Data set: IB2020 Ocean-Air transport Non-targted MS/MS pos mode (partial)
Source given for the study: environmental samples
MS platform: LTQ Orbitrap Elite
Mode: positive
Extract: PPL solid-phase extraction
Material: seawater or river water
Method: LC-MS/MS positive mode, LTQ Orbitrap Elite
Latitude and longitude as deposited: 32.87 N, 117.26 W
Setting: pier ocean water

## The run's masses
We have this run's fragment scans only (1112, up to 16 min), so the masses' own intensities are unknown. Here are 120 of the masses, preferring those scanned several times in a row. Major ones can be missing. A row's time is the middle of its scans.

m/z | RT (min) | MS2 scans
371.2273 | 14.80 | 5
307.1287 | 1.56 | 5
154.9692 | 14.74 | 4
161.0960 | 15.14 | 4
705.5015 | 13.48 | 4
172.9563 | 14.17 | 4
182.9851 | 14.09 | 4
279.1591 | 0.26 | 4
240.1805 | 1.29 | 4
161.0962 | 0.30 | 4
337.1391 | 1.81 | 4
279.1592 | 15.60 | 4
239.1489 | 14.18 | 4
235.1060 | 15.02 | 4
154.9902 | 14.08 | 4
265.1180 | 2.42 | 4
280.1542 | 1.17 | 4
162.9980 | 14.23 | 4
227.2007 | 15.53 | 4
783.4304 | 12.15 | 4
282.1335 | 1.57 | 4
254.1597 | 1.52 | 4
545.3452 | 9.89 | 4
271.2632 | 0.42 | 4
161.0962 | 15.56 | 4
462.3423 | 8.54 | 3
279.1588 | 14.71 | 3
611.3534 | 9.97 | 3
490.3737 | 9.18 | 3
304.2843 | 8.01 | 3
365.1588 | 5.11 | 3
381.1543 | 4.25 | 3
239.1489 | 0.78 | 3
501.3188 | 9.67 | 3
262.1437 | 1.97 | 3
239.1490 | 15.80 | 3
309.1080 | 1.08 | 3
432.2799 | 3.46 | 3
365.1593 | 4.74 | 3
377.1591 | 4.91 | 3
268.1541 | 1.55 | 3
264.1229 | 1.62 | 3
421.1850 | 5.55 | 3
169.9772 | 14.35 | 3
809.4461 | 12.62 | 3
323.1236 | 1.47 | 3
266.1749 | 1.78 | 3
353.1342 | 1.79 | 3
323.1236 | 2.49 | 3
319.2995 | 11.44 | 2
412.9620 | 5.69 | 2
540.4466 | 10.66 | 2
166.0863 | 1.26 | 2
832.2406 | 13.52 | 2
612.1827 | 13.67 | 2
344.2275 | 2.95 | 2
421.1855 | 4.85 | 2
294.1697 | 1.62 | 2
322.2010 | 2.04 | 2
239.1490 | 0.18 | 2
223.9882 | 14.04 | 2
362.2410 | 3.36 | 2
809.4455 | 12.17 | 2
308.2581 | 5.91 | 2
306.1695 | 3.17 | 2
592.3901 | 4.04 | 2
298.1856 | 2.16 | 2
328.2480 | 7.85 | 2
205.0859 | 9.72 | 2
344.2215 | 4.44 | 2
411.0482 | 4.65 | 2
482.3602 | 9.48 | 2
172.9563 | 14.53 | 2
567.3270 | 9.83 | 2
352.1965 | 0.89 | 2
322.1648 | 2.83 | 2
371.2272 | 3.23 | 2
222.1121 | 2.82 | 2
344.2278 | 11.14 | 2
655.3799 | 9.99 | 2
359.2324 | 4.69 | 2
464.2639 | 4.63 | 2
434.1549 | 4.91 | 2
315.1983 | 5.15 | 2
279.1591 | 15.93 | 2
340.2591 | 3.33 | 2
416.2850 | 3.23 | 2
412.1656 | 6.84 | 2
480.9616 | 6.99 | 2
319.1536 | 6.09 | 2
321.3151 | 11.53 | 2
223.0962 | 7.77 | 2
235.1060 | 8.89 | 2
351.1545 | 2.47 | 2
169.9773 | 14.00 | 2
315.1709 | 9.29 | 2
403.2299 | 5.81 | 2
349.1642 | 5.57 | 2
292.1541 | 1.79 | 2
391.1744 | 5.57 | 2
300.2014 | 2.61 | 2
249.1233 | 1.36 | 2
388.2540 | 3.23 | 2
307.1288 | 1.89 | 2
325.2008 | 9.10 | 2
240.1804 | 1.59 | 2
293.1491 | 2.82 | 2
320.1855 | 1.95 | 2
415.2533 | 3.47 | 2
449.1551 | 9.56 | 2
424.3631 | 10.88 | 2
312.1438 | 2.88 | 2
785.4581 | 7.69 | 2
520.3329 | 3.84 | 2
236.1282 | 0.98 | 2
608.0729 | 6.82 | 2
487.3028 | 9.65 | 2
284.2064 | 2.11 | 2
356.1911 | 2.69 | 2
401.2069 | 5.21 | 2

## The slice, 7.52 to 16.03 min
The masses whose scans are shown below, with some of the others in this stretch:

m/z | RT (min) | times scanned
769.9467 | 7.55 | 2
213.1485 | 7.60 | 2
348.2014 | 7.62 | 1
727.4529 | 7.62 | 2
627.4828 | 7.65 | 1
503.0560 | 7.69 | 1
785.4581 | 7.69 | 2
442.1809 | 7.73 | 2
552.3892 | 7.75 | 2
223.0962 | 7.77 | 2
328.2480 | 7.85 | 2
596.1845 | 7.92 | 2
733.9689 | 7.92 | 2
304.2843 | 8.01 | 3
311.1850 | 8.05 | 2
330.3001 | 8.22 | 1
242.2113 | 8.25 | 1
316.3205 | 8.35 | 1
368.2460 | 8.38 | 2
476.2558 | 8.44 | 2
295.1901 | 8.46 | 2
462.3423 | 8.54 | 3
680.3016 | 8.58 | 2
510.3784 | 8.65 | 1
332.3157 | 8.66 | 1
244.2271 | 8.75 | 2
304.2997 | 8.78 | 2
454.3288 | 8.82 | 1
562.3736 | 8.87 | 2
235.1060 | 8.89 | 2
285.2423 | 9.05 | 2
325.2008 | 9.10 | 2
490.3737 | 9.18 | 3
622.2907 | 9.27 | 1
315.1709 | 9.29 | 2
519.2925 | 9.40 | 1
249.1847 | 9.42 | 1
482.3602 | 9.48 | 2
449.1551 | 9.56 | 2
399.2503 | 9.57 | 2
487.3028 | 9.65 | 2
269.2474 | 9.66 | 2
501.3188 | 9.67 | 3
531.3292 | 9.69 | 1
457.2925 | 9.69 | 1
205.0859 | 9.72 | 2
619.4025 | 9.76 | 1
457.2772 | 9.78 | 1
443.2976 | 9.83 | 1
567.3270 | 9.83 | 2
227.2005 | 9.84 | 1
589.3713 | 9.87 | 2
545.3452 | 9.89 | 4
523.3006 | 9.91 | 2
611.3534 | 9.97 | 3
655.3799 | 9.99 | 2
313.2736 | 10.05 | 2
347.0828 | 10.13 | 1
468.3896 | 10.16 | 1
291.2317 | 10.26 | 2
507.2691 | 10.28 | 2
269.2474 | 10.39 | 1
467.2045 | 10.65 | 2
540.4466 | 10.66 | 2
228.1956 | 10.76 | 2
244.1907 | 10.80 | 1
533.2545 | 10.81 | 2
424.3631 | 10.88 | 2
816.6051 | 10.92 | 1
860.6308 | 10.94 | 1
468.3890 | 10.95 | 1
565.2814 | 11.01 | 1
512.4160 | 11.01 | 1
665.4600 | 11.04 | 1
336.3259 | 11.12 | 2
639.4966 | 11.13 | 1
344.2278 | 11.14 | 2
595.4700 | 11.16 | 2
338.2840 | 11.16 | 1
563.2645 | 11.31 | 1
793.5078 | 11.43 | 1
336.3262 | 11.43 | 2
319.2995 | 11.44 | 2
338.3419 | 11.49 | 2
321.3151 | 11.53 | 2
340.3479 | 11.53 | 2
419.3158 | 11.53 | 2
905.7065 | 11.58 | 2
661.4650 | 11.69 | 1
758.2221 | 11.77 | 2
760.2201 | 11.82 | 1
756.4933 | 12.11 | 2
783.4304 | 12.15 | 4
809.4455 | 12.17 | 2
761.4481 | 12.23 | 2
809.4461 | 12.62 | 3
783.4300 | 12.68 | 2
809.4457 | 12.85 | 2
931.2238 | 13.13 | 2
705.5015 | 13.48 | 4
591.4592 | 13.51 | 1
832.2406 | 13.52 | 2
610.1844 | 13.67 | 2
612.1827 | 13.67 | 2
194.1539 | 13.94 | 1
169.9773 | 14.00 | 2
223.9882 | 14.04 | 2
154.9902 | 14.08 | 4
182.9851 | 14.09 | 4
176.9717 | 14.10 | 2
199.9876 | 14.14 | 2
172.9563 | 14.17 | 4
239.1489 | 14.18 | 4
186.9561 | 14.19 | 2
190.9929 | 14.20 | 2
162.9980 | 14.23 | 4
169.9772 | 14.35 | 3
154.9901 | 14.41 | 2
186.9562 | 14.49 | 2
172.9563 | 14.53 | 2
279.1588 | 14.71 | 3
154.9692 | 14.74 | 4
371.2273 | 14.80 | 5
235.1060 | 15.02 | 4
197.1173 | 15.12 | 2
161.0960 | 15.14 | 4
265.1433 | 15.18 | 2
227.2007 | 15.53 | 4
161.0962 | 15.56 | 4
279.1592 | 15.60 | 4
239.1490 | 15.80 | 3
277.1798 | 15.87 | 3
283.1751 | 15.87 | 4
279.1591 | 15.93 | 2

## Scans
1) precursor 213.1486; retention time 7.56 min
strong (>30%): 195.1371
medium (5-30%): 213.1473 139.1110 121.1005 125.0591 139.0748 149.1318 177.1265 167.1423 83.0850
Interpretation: Assigned product ions: 195.1371 C12H19O2+, 139.1110 C9H15O+, 125.0591 C7H9O2+, 121.1005 C9H13+. C12H21O3+; most likely C12H20O3 as [M+H]+. No structure assigned.
Ranked candidates for C12H20O3 [M+H]+:
- 5-hexyl-4-hydroxy-3,5-dimethylfuran-2-one, CCCCCCC1(C)OC(=O)C(C)=C1O: 6%
- Alkyldihydropyrone C, CCC(C)CCC1CC(O)=C(C)C(=O)O1: 4%
- Alkyldihydropyrone D, CC1=C(O)CC(CCCC(C)C)OC1=O: 3%
- none of these: 87%

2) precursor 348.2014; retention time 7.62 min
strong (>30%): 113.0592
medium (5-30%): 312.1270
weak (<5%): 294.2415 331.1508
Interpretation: C16H30NO7+; most likely C16H26O7 as [M+NH4]+. No structure assigned.
Ranked candidates for C16H26O7 [M+NH4]+:
- Tetraethylene glycol dimethacrylate, C=C(C)C(=O)OCCOCCOCCOCCOC(=O)C(=C)C: 50%
- none of these: 50%

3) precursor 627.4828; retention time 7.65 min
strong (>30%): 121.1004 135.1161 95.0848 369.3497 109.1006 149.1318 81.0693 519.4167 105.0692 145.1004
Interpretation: Fragments: 135.1161 C10H15+, 121.1004 C9H13+. C36H67O8+; most likely C36H66O8 as [M+H]+. No structure assigned.

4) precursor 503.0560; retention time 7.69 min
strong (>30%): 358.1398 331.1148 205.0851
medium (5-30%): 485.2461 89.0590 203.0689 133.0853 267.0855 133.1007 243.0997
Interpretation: Fragments with one fitting formula: 133.1007 C10H13+, 133.0853 C6H13O3+, 89.0590 C4H9O2+.

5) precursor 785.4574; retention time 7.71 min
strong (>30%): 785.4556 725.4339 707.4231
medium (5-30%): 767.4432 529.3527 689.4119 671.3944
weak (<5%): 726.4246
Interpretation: Losses from the precursor: H2O to 767.4432, C2H4O2 to 725.4339.

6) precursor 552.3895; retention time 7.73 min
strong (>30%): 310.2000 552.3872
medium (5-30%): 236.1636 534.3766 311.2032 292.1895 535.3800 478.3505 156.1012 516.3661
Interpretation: Peaks explained: 310.2000 C17H28NO4+, 236.1636 C14H22NO2+. Tentative composition C31H54NO7+.

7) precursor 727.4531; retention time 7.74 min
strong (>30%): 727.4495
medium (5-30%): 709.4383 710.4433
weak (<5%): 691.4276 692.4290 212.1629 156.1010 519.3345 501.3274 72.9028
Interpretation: Losses from the precursor: H2O to 709.4383, 2 H2O to 691.4276. Peaks explained: 709.4383 C41H61N2O8+, 691.4276 C41H59N2O7+, 212.1629 C12H22NO2+, 156.1010 C8H14NO2+. C41H63N2O9+; most likely C41H62N2O9 as [M+H]+. No structure assigned.

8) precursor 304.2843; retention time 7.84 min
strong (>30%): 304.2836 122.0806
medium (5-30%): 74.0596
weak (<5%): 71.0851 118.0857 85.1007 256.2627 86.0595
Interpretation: Fragment formulas: 122.0806 C4H12NO3+, 74.0596 C3H8NO+. Ion formula C17H38NO3+; adduct and structure open.

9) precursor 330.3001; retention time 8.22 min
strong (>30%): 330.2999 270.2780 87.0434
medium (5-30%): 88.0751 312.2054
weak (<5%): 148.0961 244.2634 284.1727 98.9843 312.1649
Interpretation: Assigned ions: 270.2780 C17H36NO+, 88.0751 C4H10NO+, 87.0434 C4H7O2+. Ion formula C19H40NO3+; adduct and structure open.
Ranked candidates for C19H39NO3 [M+H]+:
- CCCCCCCCCCCCCN(CCO)CCOC(C)=O (in silico): 14%
- none of these: 86%

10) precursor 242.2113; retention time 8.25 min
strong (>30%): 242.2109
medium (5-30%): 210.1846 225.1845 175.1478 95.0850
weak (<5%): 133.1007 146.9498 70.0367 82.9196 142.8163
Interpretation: Losses from the precursor: NH3 to 225.1845, CH4O to 210.1846. Assigned product ions: 225.1845 C14H25O2+, 210.1846 C13H24NO+, 175.1478 C13H19+, 95.0850 C7H11+. C14H28NO2+; most likely C14H27NO2 as [M+H]+. No structure assigned.
Ranked candidates for C14H27NO2 [M+H]+:
- methyl (Z)-13-aminotridec-8-enoate, COC(=O)CCCCCCC=CCCCCN: 38%
- none of these: 62%

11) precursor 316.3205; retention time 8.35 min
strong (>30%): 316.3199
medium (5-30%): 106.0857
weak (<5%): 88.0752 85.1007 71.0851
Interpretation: Fragments: 85.1007 C6H13+, 71.0851 C5H11+. Ion formula C19H42NO2+; adduct and structure open.

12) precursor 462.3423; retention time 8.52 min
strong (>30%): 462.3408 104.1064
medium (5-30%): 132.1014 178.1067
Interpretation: Assigned product ions: 178.1067 C7H16NO4+, 132.1014 C6H14NO2+, 104.1064 C5H14NO+. Ion formula C24H48NO7+; adduct and structure open.

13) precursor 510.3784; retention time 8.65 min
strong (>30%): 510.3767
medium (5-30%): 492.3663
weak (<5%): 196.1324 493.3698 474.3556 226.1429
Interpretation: Fragments: 492.3663 C29H50NO5+, 474.3556 C29H48NO4+, 196.1324 C11H18NO2+. Ion formula C29H52NO6+; adduct and structure open.
Ranked candidates for C29H51NO6 [M+H]+:
- CCCCCCCCCCCCCCCCCC1(C)OC(=O)C(CN2C(=O)CCC2C(=O)OC)C1O: 11%
- CCCCCCCC(O)CCCCCCC(C(=O)O)C(O)CCC1(O)CC(CC2=CCN=C2)CC1O: 7%
- none of these: 82%

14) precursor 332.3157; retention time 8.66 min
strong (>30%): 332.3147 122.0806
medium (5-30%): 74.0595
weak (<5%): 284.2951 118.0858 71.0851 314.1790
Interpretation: Fragment formulas: 122.0806 C4H12NO3+, 118.0858 C5H12NO2+, 74.0595 C3H8NO+, 71.0851 C5H11+. C19H42NO3+; most likely C19H42NO3 as [M]+. No structure assigned.
Ranked candidates for C19H42NO3 [M]+:
- CCCCCCCCCCCCCCC[N+](O)(CCO)CCO (in silico): 20%
- none of these: 80%

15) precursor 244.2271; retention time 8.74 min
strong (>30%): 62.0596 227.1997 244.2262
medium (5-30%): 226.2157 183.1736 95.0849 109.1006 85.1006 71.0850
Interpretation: Assigned ions: 227.1997 C14H27O2+, 226.2157 C14H28NO+, 183.1736 C12H23O+, 62.0596 C2H8NO+. [M+H]+ of N-lauroylethanolamine (C14H29NO2); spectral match. C(C)CCCCCCCCCC(=O)NCCO Chain isomers are possible.

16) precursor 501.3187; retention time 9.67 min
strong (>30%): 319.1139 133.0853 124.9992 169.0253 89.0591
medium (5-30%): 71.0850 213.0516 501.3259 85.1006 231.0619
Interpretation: Fragments: 319.1139 C10H24O9P+, 133.0853 C6H13O3+, 124.9992 C2H6O4P+. Tentatively CCCCCCCCCCCCCOCCOCCOCCOCCOCCOP(=O)(O)O or a related isomer (C23H49O9P, [M+H]+).
Ranked candidates for C23H49O9P [M+H]+:
- CCCCCCCCCCCCCOCCOCCOCCOCCOCCOP(=O)(O)O: 21%
- none of these: 79%

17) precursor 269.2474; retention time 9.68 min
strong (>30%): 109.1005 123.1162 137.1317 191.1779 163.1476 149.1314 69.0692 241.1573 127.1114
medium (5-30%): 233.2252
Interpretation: Losses from the precursor: 2 H2O to 233.2252. Peaks explained: 191.1779 C14H23+, 137.1317 C10H17+, 127.1114 C8H15O+, 123.1162 C9H15+, 109.1005 C8H13+, 69.0692 C5H9+. C17H33O2+; most likely C17H32O2 as [M+H]+. No structure assigned.
Ranked candidates for C17H32O2 [M+H]+:
- CC(O)CC1C(C)(O)CCC2C(C)(C)CCCC21C: 12%
- CC1CC(C)(C)C2CCC(C)(O)C(CCO)C2(C)C1: 3%
- none of these: 85%

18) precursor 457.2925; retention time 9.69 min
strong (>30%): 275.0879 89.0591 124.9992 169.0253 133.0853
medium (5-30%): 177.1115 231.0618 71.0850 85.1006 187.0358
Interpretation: Fragment formulas: 275.0879 C8H20O8P+, 169.0253 C4H10O5P+, 124.9992 C2H6O4P+, 89.0591 C4H9O2+. Tentatively CCCCCCCCCCCCCOCCOCCOCCOCCOP(=O)(O)O or a related isomer (C21H45O8P, [M+H]+).
Ranked candidates for C21H45O8P [M+H]+:
- CCCCCCCCCCCCCOCCOCCOCCOCCOP(=O)(O)O: 32%
- CC(C)CCCCCCCCCCOCCOCCOCCOCCOP(=O)(O)O (in silico): 3%
- none of these: 65%

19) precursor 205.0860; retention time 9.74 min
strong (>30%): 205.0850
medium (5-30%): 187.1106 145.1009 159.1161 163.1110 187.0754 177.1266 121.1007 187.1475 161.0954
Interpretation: Losses from the precursor: H2O to 187.0754, CO2 to 161.0954. Ion formula C12H13O3+; adduct and structure open.

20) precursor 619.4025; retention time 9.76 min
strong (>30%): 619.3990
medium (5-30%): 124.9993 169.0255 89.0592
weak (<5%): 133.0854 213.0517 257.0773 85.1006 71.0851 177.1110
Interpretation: Tentative composition C30H60NaO11+. Another ion of the same compound would help confirm this.

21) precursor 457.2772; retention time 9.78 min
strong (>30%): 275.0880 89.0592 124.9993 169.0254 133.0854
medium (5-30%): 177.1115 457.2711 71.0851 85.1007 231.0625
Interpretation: Ion formula C22H42NaO8+; adduct and structure open. Class: Carboxylic acids and derivatives. This scan alone may not settle the call.

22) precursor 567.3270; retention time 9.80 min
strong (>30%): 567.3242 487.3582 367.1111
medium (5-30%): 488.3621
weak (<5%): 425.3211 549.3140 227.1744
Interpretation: Losses from the precursor: HPO3 to 487.3582. Assigned ions: 549.3140 C25H51NaO9P+, 487.3582 C25H52NaO7+, 425.3211 C23H46NaO5+, 367.1111 C12H25NaO9P+. Tentative composition C25H53NaO10P+.
Ranked candidates for C25H53O10P [M+Na]+:
- CCCCCCCCCCCCCOCCOCCOCCOCCOCCOCCOP(=O)(O)O: 33%
- CC(C)CCCCCCCCCCOCCOCCOCCOCCOCCOCCOP(=O)(O)O: 5%
- none of these: 62%

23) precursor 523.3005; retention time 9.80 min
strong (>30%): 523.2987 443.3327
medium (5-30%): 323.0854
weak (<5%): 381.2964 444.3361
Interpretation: Losses from the precursor: HPO3 to 443.3327. Fragment formulas: 443.3327 C23H48NaO6+, 381.2964 C21H42NaO4+, 323.0854 C10H21NaO8P+. C23H49NaO9P+; most likely C23H49O9P as [M+Na]+. No structure assigned. Class: Organic phosphoric acids and derivatives.
Ranked candidates for C23H49O9P [M+Na]+:
- CCCCCCCCCCCCCOCCOCCOCCOCCOCCOP(=O)(O)O: 32%
- CC(C)CCCCCCCCCCOCCOCCOCCOCCOCCOP(=O)(O)O (in silico): 5%
- none of these: 63%

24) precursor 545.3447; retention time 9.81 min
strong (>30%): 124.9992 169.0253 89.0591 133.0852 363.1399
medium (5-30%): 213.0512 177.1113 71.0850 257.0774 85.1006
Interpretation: Fragment formulas: 169.0253 C4H10O5P+, 124.9992 C2H6O4P+. Tentatively CCCCCCCCCCCCCOCCOCCOCCOCCOCCOCCOP(=O)(O)O or a related isomer (C25H53O10P, [M+H]+). Class: Organic phosphoric acids and derivatives.
Ranked candidates for C25H53O10P [M+H]+:
- CCCCCCCCCCCCCOCCOCCOCCOCCOCCOCCOP(=O)(O)O: 18%
- CC(C)CCCCCCCCCCOCCOCCOCCOCCOCCOCCOP(=O)(O)O: 8%
- none of these: 74%

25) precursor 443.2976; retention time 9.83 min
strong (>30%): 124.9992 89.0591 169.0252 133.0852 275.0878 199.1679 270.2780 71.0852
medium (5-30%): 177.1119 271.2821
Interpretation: Tentatively 3,6,9,12,15-Pentaoxaheptacosanoicacid, CCCCCCCCCCCCOCCOCCOCCOCCOCC(=O)O or a related isomer (C22H44O7, [M+Na]+). This scan alone may not settle the call.

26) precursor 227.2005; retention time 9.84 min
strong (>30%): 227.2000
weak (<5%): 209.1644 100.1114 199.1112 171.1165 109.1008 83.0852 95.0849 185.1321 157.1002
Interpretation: C14H27O2+; most likely C14H26O2 as [M+H]+. No structure assigned.

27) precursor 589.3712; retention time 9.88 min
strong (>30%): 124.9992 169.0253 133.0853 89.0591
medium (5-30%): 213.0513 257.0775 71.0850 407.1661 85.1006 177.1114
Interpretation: Assigned ions: 257.0775 C8H18O7P+, 213.0513 C6H14O6P+, 169.0253 C4H10O5P+, 133.0853 C6H13O3+, 124.9992 C2H6O4P+, 89.0591 C4H9O2+. C27H58O11P+; most likely C27H57O11P as [M+H]+. No structure assigned. Class: Organic phosphoric acids and derivatives.
Ranked candidates for C27H57O11P [M+H]+:
- CCCCCCCCCCCCCOCCOCCOCCOCCOCCOCCOCCOP(=O)(O)O (in silico): 6%
- CC(C)CCCCCCCCCCOCCOCCOCCOCCOCCOCCOCCOP(=O)(O)O (in silico): 4%
- none of these: 90%

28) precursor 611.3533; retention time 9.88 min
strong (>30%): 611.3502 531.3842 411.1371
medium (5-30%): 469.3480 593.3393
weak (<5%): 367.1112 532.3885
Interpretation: Losses from the precursor: HPO3 to 531.3842. Assigned ions: 593.3393 C27H55NaO10P+, 531.3842 C27H56NaO8+, 469.3480 C25H50NaO6+, 411.1371 C14H29NaO10P+. Tentative composition C27H57NaO11P+.
Ranked candidates for C27H57O11P [M+Na]+:
- CCCCCCCCCCCCCOCCOCCOCCOCCOCCOCCOCCOP(=O)(O)O (in silico): 14%
- none of these: 86%

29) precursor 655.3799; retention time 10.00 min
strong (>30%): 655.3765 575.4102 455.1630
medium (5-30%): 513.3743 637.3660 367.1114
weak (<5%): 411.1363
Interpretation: Losses from the precursor: H2O to 637.3660. Tentative composition C33H60KO10+. Another ion of the same compound would help confirm this.

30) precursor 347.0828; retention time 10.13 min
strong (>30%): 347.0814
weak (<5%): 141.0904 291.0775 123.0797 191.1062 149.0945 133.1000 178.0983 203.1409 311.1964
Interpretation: Fragments with one fitting formula: 141.0904 C8H13O2+, 133.1000 C10H13+, 123.0797 C8H11O+.

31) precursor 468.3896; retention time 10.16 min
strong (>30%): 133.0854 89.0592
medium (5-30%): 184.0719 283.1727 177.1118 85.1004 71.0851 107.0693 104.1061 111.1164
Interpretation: Peaks explained: 85.1004 C6H13+, 71.0851 C5H11+. C24H54NO7+; most likely C24H50O7 as [M+NH4]+. No structure assigned. Class: Organooxygen compounds.
Ranked candidates for C24H50O7 [M+NH4]+:
- Hexaethylene glycol monododecyl ether, CCCCCCCCCCCCOCCOCCOCCOCCOCCOCCO: 38%
- CCCCCCCCCCC(C)OCCOCCOCCOCCOCCOCCO (in silico): 5%
- none of these: 57%

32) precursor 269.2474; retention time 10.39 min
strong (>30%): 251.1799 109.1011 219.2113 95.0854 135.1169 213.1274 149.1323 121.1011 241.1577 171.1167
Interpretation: Assigned product ions: 109.1011 C8H13+, 95.0854 C7H11+. Tentative composition C17H33O2+.

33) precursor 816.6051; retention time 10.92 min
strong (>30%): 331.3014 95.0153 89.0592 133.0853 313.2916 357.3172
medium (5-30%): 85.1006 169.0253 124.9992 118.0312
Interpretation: Tentative composition C41H86NO14+. The call may need more than this one scan.

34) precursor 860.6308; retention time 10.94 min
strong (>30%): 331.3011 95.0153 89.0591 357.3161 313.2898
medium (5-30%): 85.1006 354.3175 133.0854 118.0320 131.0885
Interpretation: Tentative composition C43H90NO15+. The call may need more than this one scan.

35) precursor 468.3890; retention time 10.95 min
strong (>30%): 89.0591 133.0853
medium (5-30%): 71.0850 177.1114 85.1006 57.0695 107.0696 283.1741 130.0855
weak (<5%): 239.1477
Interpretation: Assigned ions: 283.1741 C12H27O7+, 239.1477 C10H23O6+, 107.0696 C4H11O3+, 85.1006 C6H13+, 71.0850 C5H11+, 57.0695 C4H9+. Tentatively Hexaethylene glycol monododecyl ether, CCCCCCCCCCCCOCCOCCOCCOCCOCCOCCO or a related isomer (C24H50O7, [M+NH4]+). Class: Organooxygen compounds.

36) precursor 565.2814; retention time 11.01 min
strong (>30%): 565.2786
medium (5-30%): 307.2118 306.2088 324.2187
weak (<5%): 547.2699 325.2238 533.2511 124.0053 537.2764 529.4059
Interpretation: Losses from the precursor: H2O to 547.2699. Fragment formulas: 547.2699 C34H35N4O3+, 533.2511 C33H33N4O3+, 307.2118 C16H27N4O2+. Tentative composition C34H37N4O4+. Class: Tetrapyrroles and derivatives.

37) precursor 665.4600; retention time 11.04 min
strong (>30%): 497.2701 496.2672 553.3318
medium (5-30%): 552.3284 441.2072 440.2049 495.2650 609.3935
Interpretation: Tentative composition C42H64O4P+. The selected precursor is its M+2 isotope peak.

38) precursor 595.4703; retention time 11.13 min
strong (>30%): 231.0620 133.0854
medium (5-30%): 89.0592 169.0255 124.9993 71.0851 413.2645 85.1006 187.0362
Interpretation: Fragments with one fitting formula: 133.0854 C6H13O3+, 89.0592 C4H9O2+, 85.1006 C6H13+, 71.0851 C5H11+. Formula candidates: C32H68O7P+, score 0.27.

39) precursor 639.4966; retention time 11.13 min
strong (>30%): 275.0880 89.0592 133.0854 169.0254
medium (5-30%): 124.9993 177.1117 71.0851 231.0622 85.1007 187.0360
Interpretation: Assigned product ions: 275.0880 C8H20O8P+, 231.0622 C6H16O7P+, 169.0254 C4H10O5P+, 124.9993 C2H6O4P+, 85.1007 C6H13+, 71.0851 C5H11+. C34H72O8P+; most likely C34H71O8P as [M+H]+. No structure assigned.

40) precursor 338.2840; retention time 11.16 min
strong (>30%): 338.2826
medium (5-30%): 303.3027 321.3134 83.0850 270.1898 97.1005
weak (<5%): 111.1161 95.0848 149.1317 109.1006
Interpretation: Fragments with one fitting formula: 149.1317 C11H17+, 111.1161 C8H15+, 97.1005 C7H13+, 95.0848 C7H11+, 83.0850 C6H11+.

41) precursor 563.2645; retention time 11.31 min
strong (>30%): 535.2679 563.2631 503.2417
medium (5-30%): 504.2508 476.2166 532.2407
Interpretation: Losses from the precursor: CO to 535.2679, C2H4O2 to 503.2417. Fragment formulas: 535.2679 C33H35N4O3+, 503.2417 C32H31N4O2+. Tentative composition C34H35N4O4+. Class: Tetrapyrroles and derivatives.
Ranked candidates for C34H34N4O4 [M+H]+:
- C=CC1=C(C)c2cc3[nH]c(cc4nc(cc5[nH]c(cc1n2)c(C)c5CCC(=O)O)C(CCOC=O)=C4C)c(C)c3C=C: 20%
- none of these: 80%

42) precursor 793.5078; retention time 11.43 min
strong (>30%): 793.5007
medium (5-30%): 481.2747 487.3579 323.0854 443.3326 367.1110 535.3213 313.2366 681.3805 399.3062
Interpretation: C42H74NaO12+; most likely C42H74O12 as [M+Na]+. No structure assigned. This scan alone may not settle the call.

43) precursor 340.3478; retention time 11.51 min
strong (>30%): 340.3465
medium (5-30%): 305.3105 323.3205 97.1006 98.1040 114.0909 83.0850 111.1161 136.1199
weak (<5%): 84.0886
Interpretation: Losses from the precursor: NH3 to 323.3205, H2O + NH3 to 305.3105. Fragments with one fitting formula: 114.0909 C6H12NO+, 111.1161 C8H15+, 97.1006 C7H13+, 83.0850 C6H11+.

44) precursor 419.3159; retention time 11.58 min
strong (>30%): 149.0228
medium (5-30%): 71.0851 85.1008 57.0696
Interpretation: Formula candidates: C26H43O4+, score 0.65. Top candidate: [M+H]+ of C26H42O4. Under C26H43O4+: assigned ions: 149.0228 C8H5O3+, 71.0851 C5H11+. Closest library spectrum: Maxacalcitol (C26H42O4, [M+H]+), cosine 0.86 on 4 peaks; too weak to name it.

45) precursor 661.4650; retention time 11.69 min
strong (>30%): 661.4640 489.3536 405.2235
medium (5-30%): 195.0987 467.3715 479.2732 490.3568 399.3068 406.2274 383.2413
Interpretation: Fragment formulas: 467.3715 C28H51O5+, 405.2235 C21H34NaO6+, 399.3068 C21H44NaO5+, 383.2413 C21H35O6+, 195.0987 C9H16NaO3+. Tentative composition C37H66NaO8+.

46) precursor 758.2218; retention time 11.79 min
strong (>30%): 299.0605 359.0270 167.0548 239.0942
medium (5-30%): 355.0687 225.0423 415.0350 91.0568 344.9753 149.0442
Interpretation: Likely siloxane background ion.

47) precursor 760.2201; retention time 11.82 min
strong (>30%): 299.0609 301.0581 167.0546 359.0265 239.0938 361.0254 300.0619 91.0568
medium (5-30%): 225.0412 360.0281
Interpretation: Likely siloxane background ion.

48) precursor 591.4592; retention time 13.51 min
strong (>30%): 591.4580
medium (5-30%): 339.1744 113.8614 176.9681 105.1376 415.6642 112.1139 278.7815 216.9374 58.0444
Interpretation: Tentative composition C34H64NaO6+.

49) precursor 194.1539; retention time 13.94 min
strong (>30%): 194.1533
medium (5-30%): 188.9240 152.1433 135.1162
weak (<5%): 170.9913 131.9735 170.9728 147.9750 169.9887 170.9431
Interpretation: Losses from the precursor: C2H2O to 152.1433. Fragments: 152.1433 C10H18N+, 135.1162 C10H15+. Tentative composition C12H20NO+.

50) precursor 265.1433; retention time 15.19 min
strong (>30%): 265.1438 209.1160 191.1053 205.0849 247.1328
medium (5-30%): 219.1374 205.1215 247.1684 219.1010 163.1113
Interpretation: Assigned ions: 219.1374 C14H19O2+, 219.1010 C13H15O3+, 209.1160 C12H17O3+, 205.1215 C13H17O2+, 205.0849 C12H13O3+, 191.1053 C12H15O2+. Ion formula C15H21O4+; adduct and structure open.

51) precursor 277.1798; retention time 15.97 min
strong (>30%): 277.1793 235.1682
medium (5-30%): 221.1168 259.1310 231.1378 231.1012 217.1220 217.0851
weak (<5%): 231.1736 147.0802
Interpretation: Peaks explained: 235.1682 C15H23O2+, 231.1378 C15H19O2+, 221.1168 C13H17O3+, 217.1220 C14H17O2+. Ion formula C17H25O3+; adduct and structure open.
Ranked candidates for C17H24O3 [M+H]+:
- (2,6-ditert-butyl-4-formylphenyl) acetate, CC(=O)Oc1c(C(C)(C)C)cc(C=O)cc1C(C)(C)C: 9%
- 1-(3,5-ditert-butyl-4-hydroxyphenyl)propane-1,2-dione, CC(=O)C(=O)c1cc(C(C)(C)C)c(O)c(C(C)(C)C)c1: 6%
- (2,4-ditert-butyl-6-formylphenyl) acetate, CC(=O)Oc1c(C=O)cc(C(C)(C)C)cc1C(C)(C)C: 4%
- 3,5-Di-tert-butyl-4-hydroxycinnamic acid, (E)-, CC(C)(C)c1cc(C=CC(=O)O)cc(C(C)(C)C)c1O: 4%
- none of these: 77%

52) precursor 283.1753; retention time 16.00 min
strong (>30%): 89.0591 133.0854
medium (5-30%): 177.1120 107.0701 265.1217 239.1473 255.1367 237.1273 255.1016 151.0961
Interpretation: Fragment formulas: 239.1473 C10H23O6+, 177.1120 C8H17O4+, 151.0961 C6H15O4+, 133.0854 C6H13O3+, 107.0701 C4H11O3+, 89.0591 C4H9O2+. Ion formula C12H27O7+; adduct and structure open. Class: Organooxygen compounds. Possibly formed in the source.

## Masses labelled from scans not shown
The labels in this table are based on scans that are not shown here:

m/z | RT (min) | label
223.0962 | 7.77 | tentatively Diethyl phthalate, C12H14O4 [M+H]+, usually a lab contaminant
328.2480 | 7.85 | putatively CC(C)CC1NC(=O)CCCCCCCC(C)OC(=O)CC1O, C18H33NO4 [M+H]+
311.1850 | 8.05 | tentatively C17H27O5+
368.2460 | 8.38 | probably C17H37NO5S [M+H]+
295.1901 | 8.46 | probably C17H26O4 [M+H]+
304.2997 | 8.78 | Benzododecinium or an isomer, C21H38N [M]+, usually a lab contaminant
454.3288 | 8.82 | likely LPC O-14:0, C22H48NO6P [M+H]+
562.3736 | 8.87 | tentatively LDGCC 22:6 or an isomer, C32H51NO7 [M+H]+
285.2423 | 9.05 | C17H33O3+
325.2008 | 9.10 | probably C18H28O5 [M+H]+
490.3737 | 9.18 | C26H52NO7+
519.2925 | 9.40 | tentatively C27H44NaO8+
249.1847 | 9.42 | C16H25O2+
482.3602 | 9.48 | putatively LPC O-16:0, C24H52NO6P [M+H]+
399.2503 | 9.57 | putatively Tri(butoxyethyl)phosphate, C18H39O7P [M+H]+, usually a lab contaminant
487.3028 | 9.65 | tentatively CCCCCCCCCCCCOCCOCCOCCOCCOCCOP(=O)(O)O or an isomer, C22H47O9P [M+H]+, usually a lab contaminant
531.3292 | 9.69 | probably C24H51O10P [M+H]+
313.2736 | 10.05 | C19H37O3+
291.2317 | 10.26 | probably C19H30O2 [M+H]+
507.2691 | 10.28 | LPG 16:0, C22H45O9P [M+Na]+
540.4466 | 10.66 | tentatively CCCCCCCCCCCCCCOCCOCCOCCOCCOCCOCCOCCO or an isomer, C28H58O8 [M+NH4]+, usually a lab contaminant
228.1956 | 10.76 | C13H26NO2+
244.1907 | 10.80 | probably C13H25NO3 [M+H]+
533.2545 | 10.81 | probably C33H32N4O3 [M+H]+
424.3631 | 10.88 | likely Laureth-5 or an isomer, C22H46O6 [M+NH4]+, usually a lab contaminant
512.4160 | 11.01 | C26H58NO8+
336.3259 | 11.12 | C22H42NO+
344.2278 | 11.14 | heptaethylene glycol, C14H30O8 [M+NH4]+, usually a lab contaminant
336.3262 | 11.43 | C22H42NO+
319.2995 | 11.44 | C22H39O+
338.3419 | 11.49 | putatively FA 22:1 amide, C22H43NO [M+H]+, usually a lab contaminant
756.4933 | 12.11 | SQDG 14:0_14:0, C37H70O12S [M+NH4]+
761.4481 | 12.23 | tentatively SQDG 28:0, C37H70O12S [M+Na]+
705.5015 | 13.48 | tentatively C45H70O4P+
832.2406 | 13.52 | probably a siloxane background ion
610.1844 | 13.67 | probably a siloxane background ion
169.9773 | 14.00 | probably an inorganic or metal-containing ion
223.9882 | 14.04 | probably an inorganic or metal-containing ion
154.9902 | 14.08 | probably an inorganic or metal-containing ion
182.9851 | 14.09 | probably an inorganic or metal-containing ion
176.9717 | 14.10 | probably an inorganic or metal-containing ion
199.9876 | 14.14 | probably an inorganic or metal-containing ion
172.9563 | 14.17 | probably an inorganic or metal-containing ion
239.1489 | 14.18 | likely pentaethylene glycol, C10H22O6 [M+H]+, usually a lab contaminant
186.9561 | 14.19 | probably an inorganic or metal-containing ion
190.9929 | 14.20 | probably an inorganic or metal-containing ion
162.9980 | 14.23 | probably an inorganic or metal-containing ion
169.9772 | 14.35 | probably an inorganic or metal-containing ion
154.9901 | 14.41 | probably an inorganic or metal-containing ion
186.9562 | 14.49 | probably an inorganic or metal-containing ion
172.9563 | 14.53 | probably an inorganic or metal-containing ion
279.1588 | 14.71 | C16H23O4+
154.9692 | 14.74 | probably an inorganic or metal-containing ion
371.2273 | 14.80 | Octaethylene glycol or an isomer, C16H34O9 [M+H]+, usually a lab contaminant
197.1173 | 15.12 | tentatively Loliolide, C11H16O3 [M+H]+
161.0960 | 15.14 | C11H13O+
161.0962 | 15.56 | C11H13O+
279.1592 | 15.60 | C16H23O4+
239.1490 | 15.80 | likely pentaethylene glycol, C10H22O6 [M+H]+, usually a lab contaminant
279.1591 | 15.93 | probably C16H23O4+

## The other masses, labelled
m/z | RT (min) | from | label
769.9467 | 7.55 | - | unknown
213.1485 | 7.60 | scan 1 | probably C12H20O3 [M+H]+
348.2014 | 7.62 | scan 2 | probably C16H26O7 [M+NH4]+
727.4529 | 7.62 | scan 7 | probably C41H62N2O9 [M+H]+
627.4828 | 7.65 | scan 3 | probably C36H66O8 [M+H]+
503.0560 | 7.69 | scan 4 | unknown
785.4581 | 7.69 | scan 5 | unknown
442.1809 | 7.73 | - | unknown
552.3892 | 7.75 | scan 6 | tentatively C31H54NO7+
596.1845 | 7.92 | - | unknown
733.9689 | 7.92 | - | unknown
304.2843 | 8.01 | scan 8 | C17H38NO3+
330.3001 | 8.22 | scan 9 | C19H40NO3+
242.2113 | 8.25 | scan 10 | probably C14H27NO2 [M+H]+
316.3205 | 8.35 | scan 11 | C19H42NO2+
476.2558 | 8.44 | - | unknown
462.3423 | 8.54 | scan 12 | C24H48NO7+
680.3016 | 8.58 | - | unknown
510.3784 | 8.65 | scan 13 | C29H52NO6+
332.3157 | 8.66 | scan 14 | probably C19H42NO3 [M]+
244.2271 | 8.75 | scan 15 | putatively N-lauroylethanolamine or an isomer, C14H29NO2 [M+H]+
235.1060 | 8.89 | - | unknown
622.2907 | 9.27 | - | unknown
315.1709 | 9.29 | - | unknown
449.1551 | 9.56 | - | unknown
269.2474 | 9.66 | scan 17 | probably C17H32O2 [M+H]+
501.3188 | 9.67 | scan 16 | tentatively CCCCCCCCCCCCCOCCOCCOCCOCCOCCOP(=O)(O)O or an isomer, C23H49O9P [M+H]+, usually a lab contaminant
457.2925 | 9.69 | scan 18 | tentatively CCCCCCCCCCCCCOCCOCCOCCOCCOP(=O)(O)O or an isomer, C21H45O8P [M+H]+, usually a lab contaminant
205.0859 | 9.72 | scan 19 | C12H13O3+
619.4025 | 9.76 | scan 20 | tentatively C30H60NaO11+
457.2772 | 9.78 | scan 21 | probably C22H42NaO8+
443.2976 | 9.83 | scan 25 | tentatively 3,6,9,12,15-Pentaoxaheptacosanoicacid or an isomer, C22H44O7 [M+Na]+, usually a lab contaminant
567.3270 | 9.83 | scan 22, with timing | probably [M+Na]+ of the molecule that gives 545.3452 (tentatively CCCCCCCCCCCCCOCCOCCOCCOCCOCCOCCOP(=O)(O)O or an isomer), usually a lab contaminant
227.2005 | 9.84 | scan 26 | probably C14H26O2 [M+H]+
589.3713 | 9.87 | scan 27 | probably C27H57O11P [M+H]+
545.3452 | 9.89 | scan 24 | tentatively CCCCCCCCCCCCCOCCOCCOCCOCCOCCOCCOP(=O)(O)O or an isomer, C25H53O10P [M+H]+, usually a lab contaminant
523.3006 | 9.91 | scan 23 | probably C23H49O9P [M+Na]+
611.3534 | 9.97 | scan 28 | tentatively C27H57NaO11P+
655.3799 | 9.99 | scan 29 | tentatively C33H60KO10+
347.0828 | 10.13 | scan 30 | unknown
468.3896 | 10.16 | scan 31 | probably C24H50O7 [M+NH4]+
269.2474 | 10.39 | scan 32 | tentatively C17H33O2+
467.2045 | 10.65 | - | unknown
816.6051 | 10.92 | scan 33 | tentatively C41H86NO14+
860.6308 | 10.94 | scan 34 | tentatively C43H90NO15+
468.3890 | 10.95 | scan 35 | tentatively Hexaethylene glycol monododecyl ether or an isomer, C24H50O7 [M+NH4]+, usually a lab contaminant
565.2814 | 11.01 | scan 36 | tentatively C34H37N4O4+
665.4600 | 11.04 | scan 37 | perhaps an isotope peak of C42H64O4P+
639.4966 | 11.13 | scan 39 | probably C34H71O8P [M+H]+
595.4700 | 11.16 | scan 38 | unknown
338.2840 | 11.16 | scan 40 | unknown
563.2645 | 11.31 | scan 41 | tentatively C34H35N4O4+
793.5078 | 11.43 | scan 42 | probably C42H74O12 [M+Na]+
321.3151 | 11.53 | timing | probably [M+H-NH3]+ of the molecule that gives 338.3419 (putatively FA 22:1 amide), usually a lab contaminant
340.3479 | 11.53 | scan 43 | unknown
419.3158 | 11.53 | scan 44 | unknown
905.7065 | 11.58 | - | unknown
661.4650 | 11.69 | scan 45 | tentatively C37H66NaO8+
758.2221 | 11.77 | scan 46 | probably a siloxane background ion
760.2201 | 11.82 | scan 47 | probably a siloxane background ion
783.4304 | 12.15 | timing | probably [M+2Na-H]+ of the molecule that gives 756.4933 (SQDG 14:0_14:0)
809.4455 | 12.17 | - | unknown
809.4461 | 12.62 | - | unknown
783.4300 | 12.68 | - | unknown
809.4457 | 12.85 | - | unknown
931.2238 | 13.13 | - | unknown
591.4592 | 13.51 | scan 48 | tentatively C34H64NaO6+
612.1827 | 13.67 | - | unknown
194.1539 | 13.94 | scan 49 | tentatively C12H20NO+
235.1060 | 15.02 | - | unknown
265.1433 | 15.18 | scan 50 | C15H21O4+
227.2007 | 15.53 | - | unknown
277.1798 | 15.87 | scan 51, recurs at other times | C17H25O3+ (perhaps background, or a peak's tail)
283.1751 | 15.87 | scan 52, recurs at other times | C12H27O7+ (perhaps background, or a peak's tail)

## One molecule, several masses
- At 9.89 min, 2 masses probably come from one molecule, tentatively CCCCCCCCCCCCCOCCOCCOCCOCCOCCOCCOP(=O)(O)O or an isomer (C25H53O10P), usually a lab contaminant: 545.3452 [M+H]+ and 567.3270 [M+Na]+.
- At 11.49 min, 2 masses probably come from one molecule, putatively FA 22:1 amide (C22H43NO), usually a lab contaminant: 338.3419 [M+H]+ and 321.3151 [M+H-NH3]+.
- At 12.11 min, 2 masses probably come from one molecule, SQDG 14:0_14:0 (C37H70O12S): 756.4933 [M+NH4]+ and 783.4304 [M+2Na-H]+.